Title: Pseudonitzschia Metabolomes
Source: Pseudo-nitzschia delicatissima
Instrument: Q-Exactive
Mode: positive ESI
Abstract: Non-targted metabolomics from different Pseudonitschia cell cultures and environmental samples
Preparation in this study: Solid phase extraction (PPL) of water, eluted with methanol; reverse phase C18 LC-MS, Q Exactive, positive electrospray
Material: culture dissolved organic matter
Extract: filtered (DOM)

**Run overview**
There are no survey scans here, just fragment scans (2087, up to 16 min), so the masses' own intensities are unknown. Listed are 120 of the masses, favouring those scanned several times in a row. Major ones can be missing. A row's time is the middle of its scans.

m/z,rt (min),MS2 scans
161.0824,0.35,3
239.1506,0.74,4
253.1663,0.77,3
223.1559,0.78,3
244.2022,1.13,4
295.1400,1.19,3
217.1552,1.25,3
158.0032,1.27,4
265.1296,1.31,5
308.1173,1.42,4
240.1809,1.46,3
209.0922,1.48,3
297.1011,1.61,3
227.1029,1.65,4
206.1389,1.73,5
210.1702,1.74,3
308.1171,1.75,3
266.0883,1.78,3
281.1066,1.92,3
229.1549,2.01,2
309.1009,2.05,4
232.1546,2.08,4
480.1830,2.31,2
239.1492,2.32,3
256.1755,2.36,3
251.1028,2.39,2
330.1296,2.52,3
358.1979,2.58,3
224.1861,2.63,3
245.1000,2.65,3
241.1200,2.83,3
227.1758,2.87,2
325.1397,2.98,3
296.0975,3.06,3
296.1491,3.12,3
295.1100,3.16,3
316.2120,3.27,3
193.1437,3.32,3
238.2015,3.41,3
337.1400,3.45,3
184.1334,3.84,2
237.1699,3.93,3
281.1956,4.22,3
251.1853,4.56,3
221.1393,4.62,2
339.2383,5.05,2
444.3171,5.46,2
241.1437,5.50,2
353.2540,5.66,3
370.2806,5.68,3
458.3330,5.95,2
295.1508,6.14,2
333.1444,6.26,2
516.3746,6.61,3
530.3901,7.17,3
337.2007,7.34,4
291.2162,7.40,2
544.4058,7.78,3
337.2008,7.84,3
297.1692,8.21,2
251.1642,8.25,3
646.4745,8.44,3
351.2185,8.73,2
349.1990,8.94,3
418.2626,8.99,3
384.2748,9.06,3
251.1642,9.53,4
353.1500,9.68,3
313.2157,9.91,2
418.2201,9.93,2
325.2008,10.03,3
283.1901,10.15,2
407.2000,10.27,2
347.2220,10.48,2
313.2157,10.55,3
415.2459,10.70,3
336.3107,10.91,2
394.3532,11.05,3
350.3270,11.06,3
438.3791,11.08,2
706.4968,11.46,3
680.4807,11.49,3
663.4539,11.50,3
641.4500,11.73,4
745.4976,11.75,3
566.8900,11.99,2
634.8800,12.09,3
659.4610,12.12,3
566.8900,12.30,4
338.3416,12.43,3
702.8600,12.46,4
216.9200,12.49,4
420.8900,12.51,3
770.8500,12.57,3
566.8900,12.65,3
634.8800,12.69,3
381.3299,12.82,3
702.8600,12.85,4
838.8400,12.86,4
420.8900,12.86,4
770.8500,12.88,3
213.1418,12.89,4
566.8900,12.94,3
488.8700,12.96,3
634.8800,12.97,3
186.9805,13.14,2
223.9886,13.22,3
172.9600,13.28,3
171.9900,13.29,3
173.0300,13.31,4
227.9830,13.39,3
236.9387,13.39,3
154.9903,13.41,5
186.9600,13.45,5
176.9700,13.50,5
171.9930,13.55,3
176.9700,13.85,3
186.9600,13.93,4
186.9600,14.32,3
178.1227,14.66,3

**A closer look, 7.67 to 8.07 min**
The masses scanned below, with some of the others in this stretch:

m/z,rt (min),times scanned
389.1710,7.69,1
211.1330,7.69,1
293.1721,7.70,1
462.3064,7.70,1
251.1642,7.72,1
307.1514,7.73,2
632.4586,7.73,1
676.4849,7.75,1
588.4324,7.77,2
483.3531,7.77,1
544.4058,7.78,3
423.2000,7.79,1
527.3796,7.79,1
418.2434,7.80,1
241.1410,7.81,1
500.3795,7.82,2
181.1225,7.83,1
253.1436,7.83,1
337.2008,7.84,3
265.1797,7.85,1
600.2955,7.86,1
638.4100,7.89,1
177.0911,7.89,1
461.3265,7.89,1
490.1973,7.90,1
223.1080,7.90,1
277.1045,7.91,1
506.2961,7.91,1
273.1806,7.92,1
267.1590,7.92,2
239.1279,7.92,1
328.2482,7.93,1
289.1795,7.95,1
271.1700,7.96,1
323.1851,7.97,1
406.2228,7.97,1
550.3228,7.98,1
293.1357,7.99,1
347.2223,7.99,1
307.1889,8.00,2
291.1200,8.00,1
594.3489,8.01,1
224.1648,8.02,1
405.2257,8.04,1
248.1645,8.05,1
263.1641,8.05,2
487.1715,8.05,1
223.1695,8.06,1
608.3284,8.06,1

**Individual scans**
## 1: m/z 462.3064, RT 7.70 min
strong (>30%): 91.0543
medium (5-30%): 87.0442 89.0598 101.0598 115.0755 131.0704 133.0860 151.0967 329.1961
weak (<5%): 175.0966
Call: Ion C23H44NO8+, likely [M+NH4]+ of C23H40O8; structure open. Estimated probability 0.95. Likely class: Benzene and substituted derivatives.
Annotated peaks: 87.0442 = C4H7O2+; 89.0598 = C4H9O2+; 91.0543 = C7H7+; 101.0598 = C5H9O2+; 115.0755 = C6H11O2+; 131.0704 = C6H11O3+; 133.0860 = C6H13O3+; 151.0967 = C6H15O4+; 329.1961 = C17H29O6+

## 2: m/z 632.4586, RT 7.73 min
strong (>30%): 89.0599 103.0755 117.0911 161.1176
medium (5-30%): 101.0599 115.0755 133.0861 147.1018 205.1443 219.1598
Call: Ion C30H66NO12+, likely [M+NH4]+ of C30H62O12; structure open. Estimated probability 0.99. Likely class: Organooxygen compounds.
Annotated peaks: 89.0599 = C4H9O2+; 101.0599 = C5H9O2+; 103.0755 = C5H11O2+; 115.0755 = C6H11O2+; 117.0911 = C6H13O2+; 133.0861 = C6H13O3+; 147.1018 = C7H15O3+; 161.1176 = C8H17O3+; 205.1443 = C10H21O4+; 219.1598 = C11H23O4+

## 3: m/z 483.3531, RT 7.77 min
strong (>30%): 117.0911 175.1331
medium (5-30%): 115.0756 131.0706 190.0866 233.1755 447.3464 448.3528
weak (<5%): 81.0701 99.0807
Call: Tentatively PPG (8), CC(O)COC(C)COC(C)COC(C)COC(C)COC(C)COC(C)COC(C)CO (C24H50O9, [M+H]+). Estimated probability 0.60. Likely class: Organooxygen compounds.
Annotated peaks: 115.0756 = C6H11O2+; 117.0911 = C6H13O2+; 131.0706 = C6H11O3+; 175.1331 = C9H19O3+; 233.1755 = C12H25O4+
Structure candidates for C24H50O9 [M+H]+, most likely first: PPG (8), CC(O)COC(C)COC(C)COC(C)COC(C)COC(C)COC(C)COC(C)CO (0.60); CC(O)COC(C)COC(C)COC(C)COCC(C)OCC(C)OCC(C)OCC(C)O (0.06); OCCCOCCCOCCCOCCCOCCCOCCCOCCCOCCCO (0.06); something else (0.28)

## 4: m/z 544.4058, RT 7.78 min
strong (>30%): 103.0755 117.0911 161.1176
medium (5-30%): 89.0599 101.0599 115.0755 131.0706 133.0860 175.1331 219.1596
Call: Ion C26H58NO10+, likely [M+NH4]+ of C26H54O10; structure open. Estimated probability 0.98.
Annotated peaks: 89.0599 = C4H9O2+; 101.0599 = C5H9O2+; 103.0755 = C5H11O2+; 115.0755 = C6H11O2+; 117.0911 = C6H13O2+; 131.0706 = C6H11O3+; 133.0860 = C6H13O3+; 161.1176 = C8H17O3+; 175.1331 = C9H19O3+; 219.1596 = C11H23O4+
Structure candidates for C26H54O10 [M+NH4]+, most likely first: CC(O)COC(C)COC(C)COC(C)COC(C)COC(C)COC(C)COC(C)COCCO (in silico) (0.15); CCOCC(O)COC(C)COC(C)COC(C)COC(C)COC(C)COC(C)COC(C)CO (0.05); CC(CO)OCC(C)OCC(C)OCC(C)OCC(C)OCC(C)OCC(C)OCC(C)OCCO (in silico) (0.05); something else (0.75)

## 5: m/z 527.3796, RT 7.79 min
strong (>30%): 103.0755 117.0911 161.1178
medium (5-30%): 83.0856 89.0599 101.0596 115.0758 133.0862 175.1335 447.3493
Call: Elutes with scan 4, and the two masses fit one molecule, C26H54O10, as [M+NH4]+ there and [M+H]+ here. The ion is then C26H55O10+.
Annotated peaks: 83.0856 = C6H11+; 89.0599 = C4H9O2+; 101.0596 = C5H9O2+; 103.0755 = C5H11O2+; 115.0758 = C6H11O2+; 117.0911 = C6H13O2+; 133.0862 = C6H13O3+; 161.1178 = C8H17O3+; 175.1335 = C9H19O3+
Structure candidates for C26H54O10 [M+H]+, most likely first: CCOCC(O)COC(C)COC(C)COC(C)COC(C)COC(C)COC(C)COC(C)CO (0.15); CC(O)COC(C)COC(C)COC(C)COC(C)COC(C)COC(C)COC(C)COCCO (in silico) (0.09); CC(CO)OCC(C)OCC(C)OCC(C)OCC(C)OCC(C)OCC(C)OCC(C)OCCO (in silico) (0.05); something else (0.71)

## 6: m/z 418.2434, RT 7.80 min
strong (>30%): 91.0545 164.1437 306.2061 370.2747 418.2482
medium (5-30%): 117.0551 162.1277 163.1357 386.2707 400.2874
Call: Ion formula C20H36NO8+; adduct and structure open. Estimated probability 0.94. Likely class: Benzene and substituted derivatives. A better scan would help confirm this.
Annotated peaks: 91.0545 = C7H7+; 117.0551 = C5H9O3+; 162.1277 = C11H16N+; 163.1357 = C11H17N+•; 164.1437 = C11H18N+; 306.2061 = C18H28NO3+; 418.2482 = precursor

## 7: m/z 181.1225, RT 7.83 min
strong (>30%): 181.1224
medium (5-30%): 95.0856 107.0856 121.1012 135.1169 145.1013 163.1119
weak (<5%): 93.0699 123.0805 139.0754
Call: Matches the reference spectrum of Dihydroactinidiolide. Formula C11H16O2, ion [M+H]+, structure C1CC(C)(C)C2=CC(=O)OC2(C)C1. Belongs to Benzofurans.
Annotated peaks: 93.0699 = C7H9+; 95.0856 = C7H11+; 107.0856 = C8H11+; 121.1012 = C9H13+; 123.0805 = C8H11O+; 135.1169 = C10H15+; 139.0754 = C8H11O2+; 145.1013 = C11H13+; 163.1119 = C11H15O+; 181.1224 = precursor

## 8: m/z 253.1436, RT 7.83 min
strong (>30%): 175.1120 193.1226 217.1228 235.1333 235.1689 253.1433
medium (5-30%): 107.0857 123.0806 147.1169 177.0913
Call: Ion C14H21O4+, likely [M+H]+ of C14H20O4; structure open. Estimated probability 0.83.
Annotated peaks: 107.0857 = C8H11+; 123.0806 = C8H11O+; 147.1169 = C11H15+; 175.1120 = C12H15O+; 177.0913 = C11H13O2+; 193.1226 = C12H17O2+; 217.1228 = C14H17O2+; 235.1333 = C14H19O3+; 253.1433 = precursor

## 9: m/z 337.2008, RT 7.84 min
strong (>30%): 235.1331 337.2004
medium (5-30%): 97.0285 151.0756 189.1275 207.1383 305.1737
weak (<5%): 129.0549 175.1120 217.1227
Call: Ion C19H29O5+, likely [M+H]+ of C19H28O5; structure open. Estimated probability 0.83.
Annotated peaks: 97.0285 = C5H5O2+; 129.0549 = C6H9O3+; 151.0756 = C9H11O2+; 175.1120 = C12H15O+; 189.1275 = C13H17O+; 207.1383 = C13H19O2+; 217.1227 = C14H17O2+; 235.1331 = C14H19O3+; 305.1737 = C18H25O4+; 337.2004 = precursor

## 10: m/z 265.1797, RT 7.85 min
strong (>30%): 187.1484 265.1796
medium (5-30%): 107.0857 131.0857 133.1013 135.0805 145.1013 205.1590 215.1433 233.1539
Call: Ion formula C16H25O3+; adduct and structure open. Estimated probability 1.00.
Annotated peaks: 107.0857 = C8H11+; 131.0857 = C10H11+; 133.1013 = C10H13+; 135.0805 = C9H11O+; 145.1013 = C11H13+; 187.1484 = C14H19+; 205.1590 = C14H21O+; 215.1433 = C15H19O+; 233.1539 = C15H21O2+; 265.1796 = precursor

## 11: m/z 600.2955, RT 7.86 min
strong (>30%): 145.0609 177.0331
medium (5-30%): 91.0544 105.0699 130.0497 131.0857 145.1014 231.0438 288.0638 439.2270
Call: By mass alone: 145.1014 C11H13+, 145.0609 C5H9N2O3+, 131.0857 C10H11+, 130.0497 C5H8NO3+, 105.0699 C8H9+, 91.0544 C7H7+. Commonly read as 91.0544 (benzyl or tropylium), though other structures fit. Candidate ion formulas, none certain: C28H46N3O9S+, score 0.22.

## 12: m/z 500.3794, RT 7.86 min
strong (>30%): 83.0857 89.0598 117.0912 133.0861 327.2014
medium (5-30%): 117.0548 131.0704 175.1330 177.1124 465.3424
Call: Appears at about the same time as scan 3, and the two masses fit one molecule, C24H50O9, as [M+H]+ there and [M+NH4]+ here. That would make the ion C24H54NO9+.
Annotated peaks: 83.0857 = C6H11+; 89.0598 = C4H9O2+; 117.0548 = C5H9O3+; 117.0912 = C6H13O2+; 131.0704 = C6H11O3+; 133.0861 = C6H13O3+; 175.1330 = C9H19O3+; 177.1124 = C8H17O4+; 327.2014 = C14H31O8+; 465.3424 = C24H49O8+
Structure candidates for C24H50O9 [M+NH4]+, most likely first: CCCCCCCCC(O)COCCOCCOCCOCCOCCOCCOCCO (0.15); OCCCCCCCCCCOCCOCCOCCOCCOCCOCCOCCO (in silico) (0.06); something else (0.79)

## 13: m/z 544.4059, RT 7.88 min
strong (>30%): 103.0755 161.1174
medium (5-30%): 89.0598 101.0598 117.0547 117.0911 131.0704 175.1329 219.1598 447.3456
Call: Ion C26H58NO10+, likely [M+NH4]+ of C26H54O10; structure open. Estimated probability 0.95.
Annotated peaks: 89.0598 = C4H9O2+; 101.0598 = C5H9O2+; 103.0755 = C5H11O2+; 117.0547 = C5H9O3+; 117.0911 = C6H13O2+; 131.0704 = C6H11O3+; 161.1174 = C8H17O3+; 175.1329 = C9H19O3+; 219.1598 = C11H23O4+

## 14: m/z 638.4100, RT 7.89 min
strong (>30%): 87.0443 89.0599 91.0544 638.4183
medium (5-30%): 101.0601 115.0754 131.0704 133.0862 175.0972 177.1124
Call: By mass alone: 133.0862 C6H13O3+, 131.0704 C6H11O3+, 115.0754 C6H11O2+, 101.0601 C5H9O2+, 91.0544 C7H7+, 89.0599 C4H9O2+, 87.0443 C4H7O2+. Commonly read as 133.0862 (polyethylene glycol unit), 91.0544 (benzyl or tropylium), 89.0599 (polyethylene glycol unit), though other structures fit. Candidate ion formulas, none certain: C31H60NO12+, score 0.32.

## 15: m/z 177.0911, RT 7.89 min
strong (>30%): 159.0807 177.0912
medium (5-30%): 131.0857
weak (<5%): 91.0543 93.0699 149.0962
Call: Ion formula C11H13O2+; adduct and structure open. Estimated probability 1.00.
Annotated peaks: 131.0857 = C10H11+; 159.0807 = C11H11O+; 177.0912 = precursor

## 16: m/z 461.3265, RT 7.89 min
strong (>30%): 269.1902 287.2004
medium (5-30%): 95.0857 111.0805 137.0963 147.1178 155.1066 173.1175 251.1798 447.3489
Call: Ion C28H45O5+, likely [M+H]+ of C28H44O5; structure open. Estimated probability 0.81.
Annotated peaks: 95.0857 = C7H11+; 111.0805 = C7H11O+; 137.0963 = C9H13O+; 147.1178 = C11H15+; 155.1066 = C9H15O2+; 173.1175 = C9H17O3+; 251.1798 = C19H23+; 269.1902 = C19H25O+; 287.2004 = C19H27O2+

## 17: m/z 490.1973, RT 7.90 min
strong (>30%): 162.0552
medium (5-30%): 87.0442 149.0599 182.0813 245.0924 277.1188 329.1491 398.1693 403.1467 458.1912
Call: Best ion formula, uncertain: C27H28N3O6+. Estimated probability 0.63.
Annotated peaks: 87.0442 = C4H7O2+; 149.0599 = C9H9O2+; 162.0552 = C9H8NO2+; 182.0813 = C9H12NO3+; 245.0924 = C13H13N2O3+; 277.1188 = C14H17N2O4+; 329.1491 = C18H21N2O4+

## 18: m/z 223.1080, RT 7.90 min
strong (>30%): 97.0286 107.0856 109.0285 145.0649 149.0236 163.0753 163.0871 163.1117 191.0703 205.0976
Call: Ion C11H15N2O3+, likely [M+H]+ of C11H14N2O3; structure open. Estimated probability 0.72.
Annotated peaks: 97.0286 = C5H5O2+; 107.0856 = C8H11+; 109.0285 = C6H5O2+; 145.0649 = C10H9O+; 149.0236 = C8H5O3+; 163.0753 = C10H11O2+; 163.0871 = C9H11N2O+; 205.0976 = C11H13N2O2+

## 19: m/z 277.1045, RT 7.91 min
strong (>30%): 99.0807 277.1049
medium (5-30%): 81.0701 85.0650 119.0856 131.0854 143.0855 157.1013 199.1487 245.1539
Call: Best ion formula, uncertain: C13H18NaO5+. Estimated probability 0.66.
Annotated peaks: 81.0701 = C6H9+; 85.0650 = C5H9O+; 99.0807 = C6H11O+; 119.0856 = C9H11+; 131.0854 = C10H11+; 143.0855 = C11H11+; 157.1013 = C12H13+; 277.1049 = precursor

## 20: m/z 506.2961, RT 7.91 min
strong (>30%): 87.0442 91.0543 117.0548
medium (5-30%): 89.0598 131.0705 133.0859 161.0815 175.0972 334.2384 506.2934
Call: Tentatively COC(=O)COCCOCCOCCOCCOCCOCCOCCOCc1ccccc1 or a related isomer (C24H40O10, [M+NH4]+). Estimated probability 0.52.
Annotated peaks: 87.0442 = C4H7O2+; 89.0598 = C4H9O2+; 91.0543 = C7H7+; 117.0548 = C5H9O3+; 131.0705 = C6H11O3+; 133.0859 = C6H13O3+; 161.0815 = C7H13O4+; 175.0972 = C8H15O4+; 506.2934 = precursor
Structure candidates for C24H40O10 [M+NH4]+, most likely first: COC(=O)COCCOCCOCCOCCOCCOCCOCCOCc1ccccc1 (0.22); O=C(CCOCCOCCOCCOCCOCCOCCOCCO)OCc1ccccc1 (0.14); O=C(O)CCOCCOCCOCCOCCOCCOCCOCCOCc1ccccc1 (0.12); something else (0.52)

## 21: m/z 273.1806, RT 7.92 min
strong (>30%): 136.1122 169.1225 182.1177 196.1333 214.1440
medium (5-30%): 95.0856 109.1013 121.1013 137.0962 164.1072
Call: Best ion formula, uncertain: C13H25N2O4+. This spectrum alone may not be enough to confirm it. Estimated probability 0.70.
Annotated peaks: 95.0856 = C7H11+; 109.1013 = C8H13+; 121.1013 = C9H13+; 136.1122 = C9H14N+; 137.0962 = C9H13O+; 164.1072 = C10H14NO+; 169.1225 = C10H17O2+; 182.1177 = C10H16NO2+; 196.1333 = C11H18NO2+; 214.1440 = C11H20NO3+

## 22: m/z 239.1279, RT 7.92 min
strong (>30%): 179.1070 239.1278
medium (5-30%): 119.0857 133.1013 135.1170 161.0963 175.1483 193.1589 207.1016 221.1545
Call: Ion formula C13H19O4+; adduct and structure open. Estimated probability 1.00.
Annotated peaks: 119.0857 = C9H11+; 133.1013 = C10H13+; 135.1170 = C10H15+; 161.0963 = C11H13O+; 179.1070 = C11H15O2+; 207.1016 = C12H15O3+; 239.1278 = precursor

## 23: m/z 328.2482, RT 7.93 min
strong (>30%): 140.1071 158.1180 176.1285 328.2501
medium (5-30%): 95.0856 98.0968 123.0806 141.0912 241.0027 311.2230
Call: Ion formula C18H34NO4+; adduct and structure open. Estimated probability 1.00.
Annotated peaks: 95.0856 = C7H11+; 98.0968 = C6H12N+; 123.0806 = C8H11O+; 140.1071 = C8H14NO+; 141.0912 = C8H13O2+; 158.1180 = C8H16NO2+; 176.1285 = C8H18NO3+; 311.2230 = C18H31O4+; 328.2501 = precursor

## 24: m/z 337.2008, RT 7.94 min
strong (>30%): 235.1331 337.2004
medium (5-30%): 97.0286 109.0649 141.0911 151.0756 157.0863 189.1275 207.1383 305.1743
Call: Ion formula C19H29O5+; adduct and structure open. Estimated probability 1.00.
Annotated peaks: 97.0286 = C5H5O2+; 109.0649 = C7H9O+; 141.0911 = C8H13O2+; 151.0756 = C9H11O2+; 157.0863 = C8H13O3+; 189.1275 = C13H17O+; 207.1383 = C13H19O2+; 235.1331 = C14H19O3+; 305.1743 = C18H25O4+; 337.2004 = precursor

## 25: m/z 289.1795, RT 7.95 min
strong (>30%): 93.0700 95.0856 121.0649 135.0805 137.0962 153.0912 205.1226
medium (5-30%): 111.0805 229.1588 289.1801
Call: Ion formula C18H25O3+; adduct and structure open. Estimated probability 1.00.
Annotated peaks: 93.0700 = C7H9+; 95.0856 = C7H11+; 111.0805 = C7H11O+; 121.0649 = C8H9O+; 135.0805 = C9H11O+; 137.0962 = C9H13O+; 153.0912 = C9H13O2+; 205.1226 = C13H17O2+; 229.1588 = C16H21O+; 289.1801 = precursor

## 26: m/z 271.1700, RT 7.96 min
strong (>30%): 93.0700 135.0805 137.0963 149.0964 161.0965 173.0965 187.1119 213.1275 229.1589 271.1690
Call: Ion formula C18H23O2+; adduct and structure open. Estimated probability 0.99.
Annotated peaks: 93.0700 = C7H9+; 135.0805 = C9H11O+; 137.0963 = C9H13O+; 149.0964 = C10H13O+; 161.0965 = C11H13O+; 173.0965 = C12H13O+; 187.1119 = C13H15O+; 213.1275 = C15H17O+; 229.1589 = C16H21O+; 271.1690 = precursor

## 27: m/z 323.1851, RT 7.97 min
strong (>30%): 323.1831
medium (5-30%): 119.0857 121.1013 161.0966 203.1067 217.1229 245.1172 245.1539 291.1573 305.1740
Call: Ion C18H27O5+, likely [M+H]+ of C18H26O5; structure open. Estimated probability 0.72.
Annotated peaks: 119.0857 = C9H11+; 121.1013 = C9H13+; 161.0966 = C11H13O+; 203.1067 = C13H15O2+; 217.1229 = C14H17O2+; 245.1172 = C15H17O3+; 245.1539 = C16H21O2+; 305.1740 = C18H25O4+; 323.1831 = precursor

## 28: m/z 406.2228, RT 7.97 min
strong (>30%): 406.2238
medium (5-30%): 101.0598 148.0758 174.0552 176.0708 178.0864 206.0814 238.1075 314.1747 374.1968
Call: Ion C22H32NO6+, likely [M+H]+ of C22H31NO6; structure open. Estimated probability 0.75.
Annotated peaks: 101.0598 = C5H9O2+; 148.0758 = C9H10NO+; 174.0552 = C10H8NO2+; 176.0708 = C10H10NO2+; 178.0864 = C10H12NO2+; 206.0814 = C11H12NO3+; 238.1075 = C12H16NO4+; 314.1747 = C19H24NO3+; 374.1968 = C21H28NO5+; 406.2238 = precursor

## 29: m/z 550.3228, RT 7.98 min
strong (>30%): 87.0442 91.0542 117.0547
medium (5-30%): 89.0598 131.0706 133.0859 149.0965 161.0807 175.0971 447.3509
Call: Tentatively COC(=O)COCCOCCOCCOCCOCCOCCOCCOCCOCc1ccccc1 or a related isomer (C26H44O11, [M+NH4]+). Estimated probability 0.51.
Annotated peaks: 87.0442 = C4H7O2+; 89.0598 = C4H9O2+; 91.0542 = C7H7+; 117.0547 = C5H9O3+; 131.0706 = C6H11O3+; 133.0859 = C6H13O3+; 149.0965 = C10H13O+; 161.0807 = C7H13O4+; 175.0971 = C8H15O4+
Structure candidates for C26H44O11 [M+NH4]+, most likely first: COC(=O)COCCOCCOCCOCCOCCOCCOCCOCCOCc1ccccc1 (0.15); O=C(O)CCOCCOCCOCCOCCOCCOCCOCCOCCOCc1ccccc1 (0.15); O=C(CCOCCOCCOCCOCCOCCOCCOCCOCCO)OCc1ccccc1 (0.06); COC(=O)CCOCCOCCOCCOCCOCCOCCOCCOCOCc1ccccc1 (in silico) (0.03); something else (0.61)

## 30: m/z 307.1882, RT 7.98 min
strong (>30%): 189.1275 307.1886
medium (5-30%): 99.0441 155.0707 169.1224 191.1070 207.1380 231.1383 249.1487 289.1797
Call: Best ion formula, uncertain: C16H28NaO4+. This spectrum alone may not be enough to confirm it. Estimated probability 0.63.
Annotated peaks: 99.0441 = C5H7O2+; 155.0707 = C8H11O3+; 169.1224 = C10H17O2+; 189.1275 = C13H17O+; 207.1380 = C13H19O2+; 307.1886 = precursor

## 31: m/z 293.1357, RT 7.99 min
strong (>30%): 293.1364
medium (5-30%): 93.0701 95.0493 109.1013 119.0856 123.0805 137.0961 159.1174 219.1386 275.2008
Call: Best ion formula, uncertain: C14H22NaO5+. Another ion of the same compound would help confirm this. Estimated probability 0.57.
Annotated peaks: 93.0701 = C7H9+; 95.0493 = C6H7O+; 109.1013 = C8H13+; 119.0856 = C9H11+; 123.0805 = C8H11O+; 137.0961 = C9H13O+; 159.1174 = C12H15+; 219.1386 = C14H19O2+; 293.1364 = precursor

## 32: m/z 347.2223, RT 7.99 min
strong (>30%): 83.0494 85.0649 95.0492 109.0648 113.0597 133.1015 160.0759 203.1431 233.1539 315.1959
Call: Ion formula C21H31O4+; adduct and structure open. Estimated probability 0.99.
Annotated peaks: 83.0494 = C5H7O+; 85.0649 = C5H9O+; 95.0492 = C6H7O+; 109.0648 = C7H9O+; 113.0597 = C6H9O2+; 133.1015 = C10H13+; 203.1431 = C14H19O+; 233.1539 = C15H21O2+; 315.1959 = C20H27O3+

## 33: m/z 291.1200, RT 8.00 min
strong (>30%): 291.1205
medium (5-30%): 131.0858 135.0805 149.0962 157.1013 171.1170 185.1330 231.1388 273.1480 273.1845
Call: Ion C14H20NaO5+, likely [M+Na]+ of C14H20O5; structure open. Estimated probability 0.71.
Annotated peaks: 131.0858 = C10H11+; 135.0805 = C9H11O+; 149.0962 = C10H13O+; 157.1013 = C12H13+; 171.1170 = C13H15+; 291.1205 = precursor

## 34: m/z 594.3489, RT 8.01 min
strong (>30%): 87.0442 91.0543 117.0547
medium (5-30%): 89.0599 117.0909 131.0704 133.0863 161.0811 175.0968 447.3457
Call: Ion C28H52NO12+, likely [M+NH4]+ of C28H48O12; structure open. Estimated probability 0.84.
Annotated peaks: 87.0442 = C4H7O2+; 89.0599 = C4H9O2+; 91.0543 = C7H7+; 117.0547 = C5H9O3+; 117.0909 = C6H13O2+; 131.0704 = C6H11O3+; 133.0863 = C6H13O3+; 161.0811 = C7H13O4+; 175.0968 = C8H15O4+
Structure candidates for C28H48O12 [M+NH4]+, most likely first: O=C(O)CCOCCOCCOCCOCCOCCOCCOCCOCCOCCOCc1ccccc1 (0.19); O=C(CCOCCOCCOCCOCCOCCOCCOCCOCCOCCO)OCc1ccccc1 (0.15); COC(=O)COCCOCCOCCOCCOCCOCCOCCOCCOCCOCc1ccccc1 (0.04); COC(=O)CCOCCOCCOCCOCCOCCOCCOCCOCC(O)COCc1ccccc1 (in silico) (0.03); something else (0.59)

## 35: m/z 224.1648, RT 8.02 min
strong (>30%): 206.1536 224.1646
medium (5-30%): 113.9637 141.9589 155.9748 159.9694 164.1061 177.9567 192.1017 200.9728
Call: Ion formula C13H22NO2+; adduct and structure open. A better scan would help confirm this.

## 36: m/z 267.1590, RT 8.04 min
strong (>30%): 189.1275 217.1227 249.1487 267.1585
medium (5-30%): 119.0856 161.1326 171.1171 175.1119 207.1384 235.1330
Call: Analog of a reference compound (CC1C(=O)OC2C1CCC1(C)C(=O)C(=O)C(O)C(C)C21); mass difference -13.9793, +H2 -O. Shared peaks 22, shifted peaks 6. That gives C15H22O4 ([M+H]+). The scaffold is a hypothesis.
Annotated peaks: 119.0856 = C9H11+; 161.1326 = C12H17+; 171.1171 = C13H15+; 175.1119 = C12H15O+; 189.1275 = C13H17O+; 207.1384 = C13H19O2+; 217.1227 = C14H17O2+; 235.1330 = C14H19O3+; 249.1487 = C15H21O3+; 267.1585 = precursor

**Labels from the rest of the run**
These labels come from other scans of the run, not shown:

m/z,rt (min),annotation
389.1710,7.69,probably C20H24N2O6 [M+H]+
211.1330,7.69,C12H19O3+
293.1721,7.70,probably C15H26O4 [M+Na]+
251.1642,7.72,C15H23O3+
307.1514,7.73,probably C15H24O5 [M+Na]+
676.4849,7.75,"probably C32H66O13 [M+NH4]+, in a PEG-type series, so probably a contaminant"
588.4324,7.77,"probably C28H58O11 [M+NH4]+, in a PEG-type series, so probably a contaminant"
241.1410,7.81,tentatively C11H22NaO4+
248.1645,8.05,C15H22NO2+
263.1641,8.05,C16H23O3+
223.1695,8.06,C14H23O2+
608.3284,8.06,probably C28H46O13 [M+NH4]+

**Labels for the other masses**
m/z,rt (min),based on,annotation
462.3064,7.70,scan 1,probably C23H40O8 [M+NH4]+
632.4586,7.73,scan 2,"probably C30H62O12 [M+NH4]+, in a PEG-type series, so probably a contaminant"
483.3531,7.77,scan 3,"tentatively PPG (8), C24H50O9 [M+H]+, usually a lab contaminant"
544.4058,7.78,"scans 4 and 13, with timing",probably [M+NH4]+ of the molecule that gives 527.3796 (C26H54O10)
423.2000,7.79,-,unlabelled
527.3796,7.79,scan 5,probably C26H54O10 [M+H]+
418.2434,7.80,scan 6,probably C20H36NO8+
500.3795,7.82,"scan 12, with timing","probably [M+NH4]+ of the molecule that gives 483.3531 (tentatively PPG (8)), usually a lab contaminant"
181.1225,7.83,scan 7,"putatively Dihydroactinidiolide, C11H16O2 [M+H]+"
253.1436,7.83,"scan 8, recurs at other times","probably C14H20O4 [M+H]+ (perhaps background, or a peak's tail)"
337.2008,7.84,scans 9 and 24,probably C19H28O5 [M+H]+
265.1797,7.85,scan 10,C16H25O3+
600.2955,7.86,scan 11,unlabelled
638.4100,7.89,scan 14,unlabelled
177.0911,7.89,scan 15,C11H13O2+
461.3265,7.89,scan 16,probably C28H44O5 [M+H]+
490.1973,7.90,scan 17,tentatively C27H28N3O6+
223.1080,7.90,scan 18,probably C11H14N2O3 [M+H]+
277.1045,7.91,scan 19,tentatively C13H18NaO5+
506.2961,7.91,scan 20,"tentatively COC(=O)COCCOCCOCCOCCOCCOCCOCCOCc1ccccc1 or an isomer, C24H40O10 [M+NH4]+, usually a lab contaminant"
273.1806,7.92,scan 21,tentatively C13H25N2O4+
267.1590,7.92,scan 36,probably C15H22O4 [M+H]+
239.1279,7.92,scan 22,C13H19O4+
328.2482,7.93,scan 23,C18H34NO4+
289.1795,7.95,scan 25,C18H25O3+
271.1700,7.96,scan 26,C18H23O2+
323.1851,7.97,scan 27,probably C18H26O5 [M+H]+
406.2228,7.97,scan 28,probably C22H31NO6 [M+H]+
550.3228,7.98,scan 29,"tentatively COC(=O)COCCOCCOCCOCCOCCOCCOCCOCCOCc1ccccc1 or an isomer, C26H44O11 [M+NH4]+, usually a lab contaminant"
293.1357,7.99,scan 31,tentatively C14H22NaO5+
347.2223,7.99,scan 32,C21H31O4+
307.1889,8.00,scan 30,tentatively C16H28NaO4+
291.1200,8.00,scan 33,probably C14H20O5 [M+Na]+
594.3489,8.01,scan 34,probably C28H48O12 [M+NH4]+
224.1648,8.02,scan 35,probably C13H22NO2+
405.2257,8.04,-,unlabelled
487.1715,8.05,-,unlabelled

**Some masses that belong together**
- At 7.77 min, 2 masses probably come from one molecule, tentatively PPG (8) (C24H50O9), usually a lab contaminant: 483.3531 [M+H]+ and 500.3795 [M+NH4]+.
- At 7.79 min, 2 masses probably come from one molecule, C26H54O10: 527.3796 [M+H]+ and 544.4058 [M+NH4]+.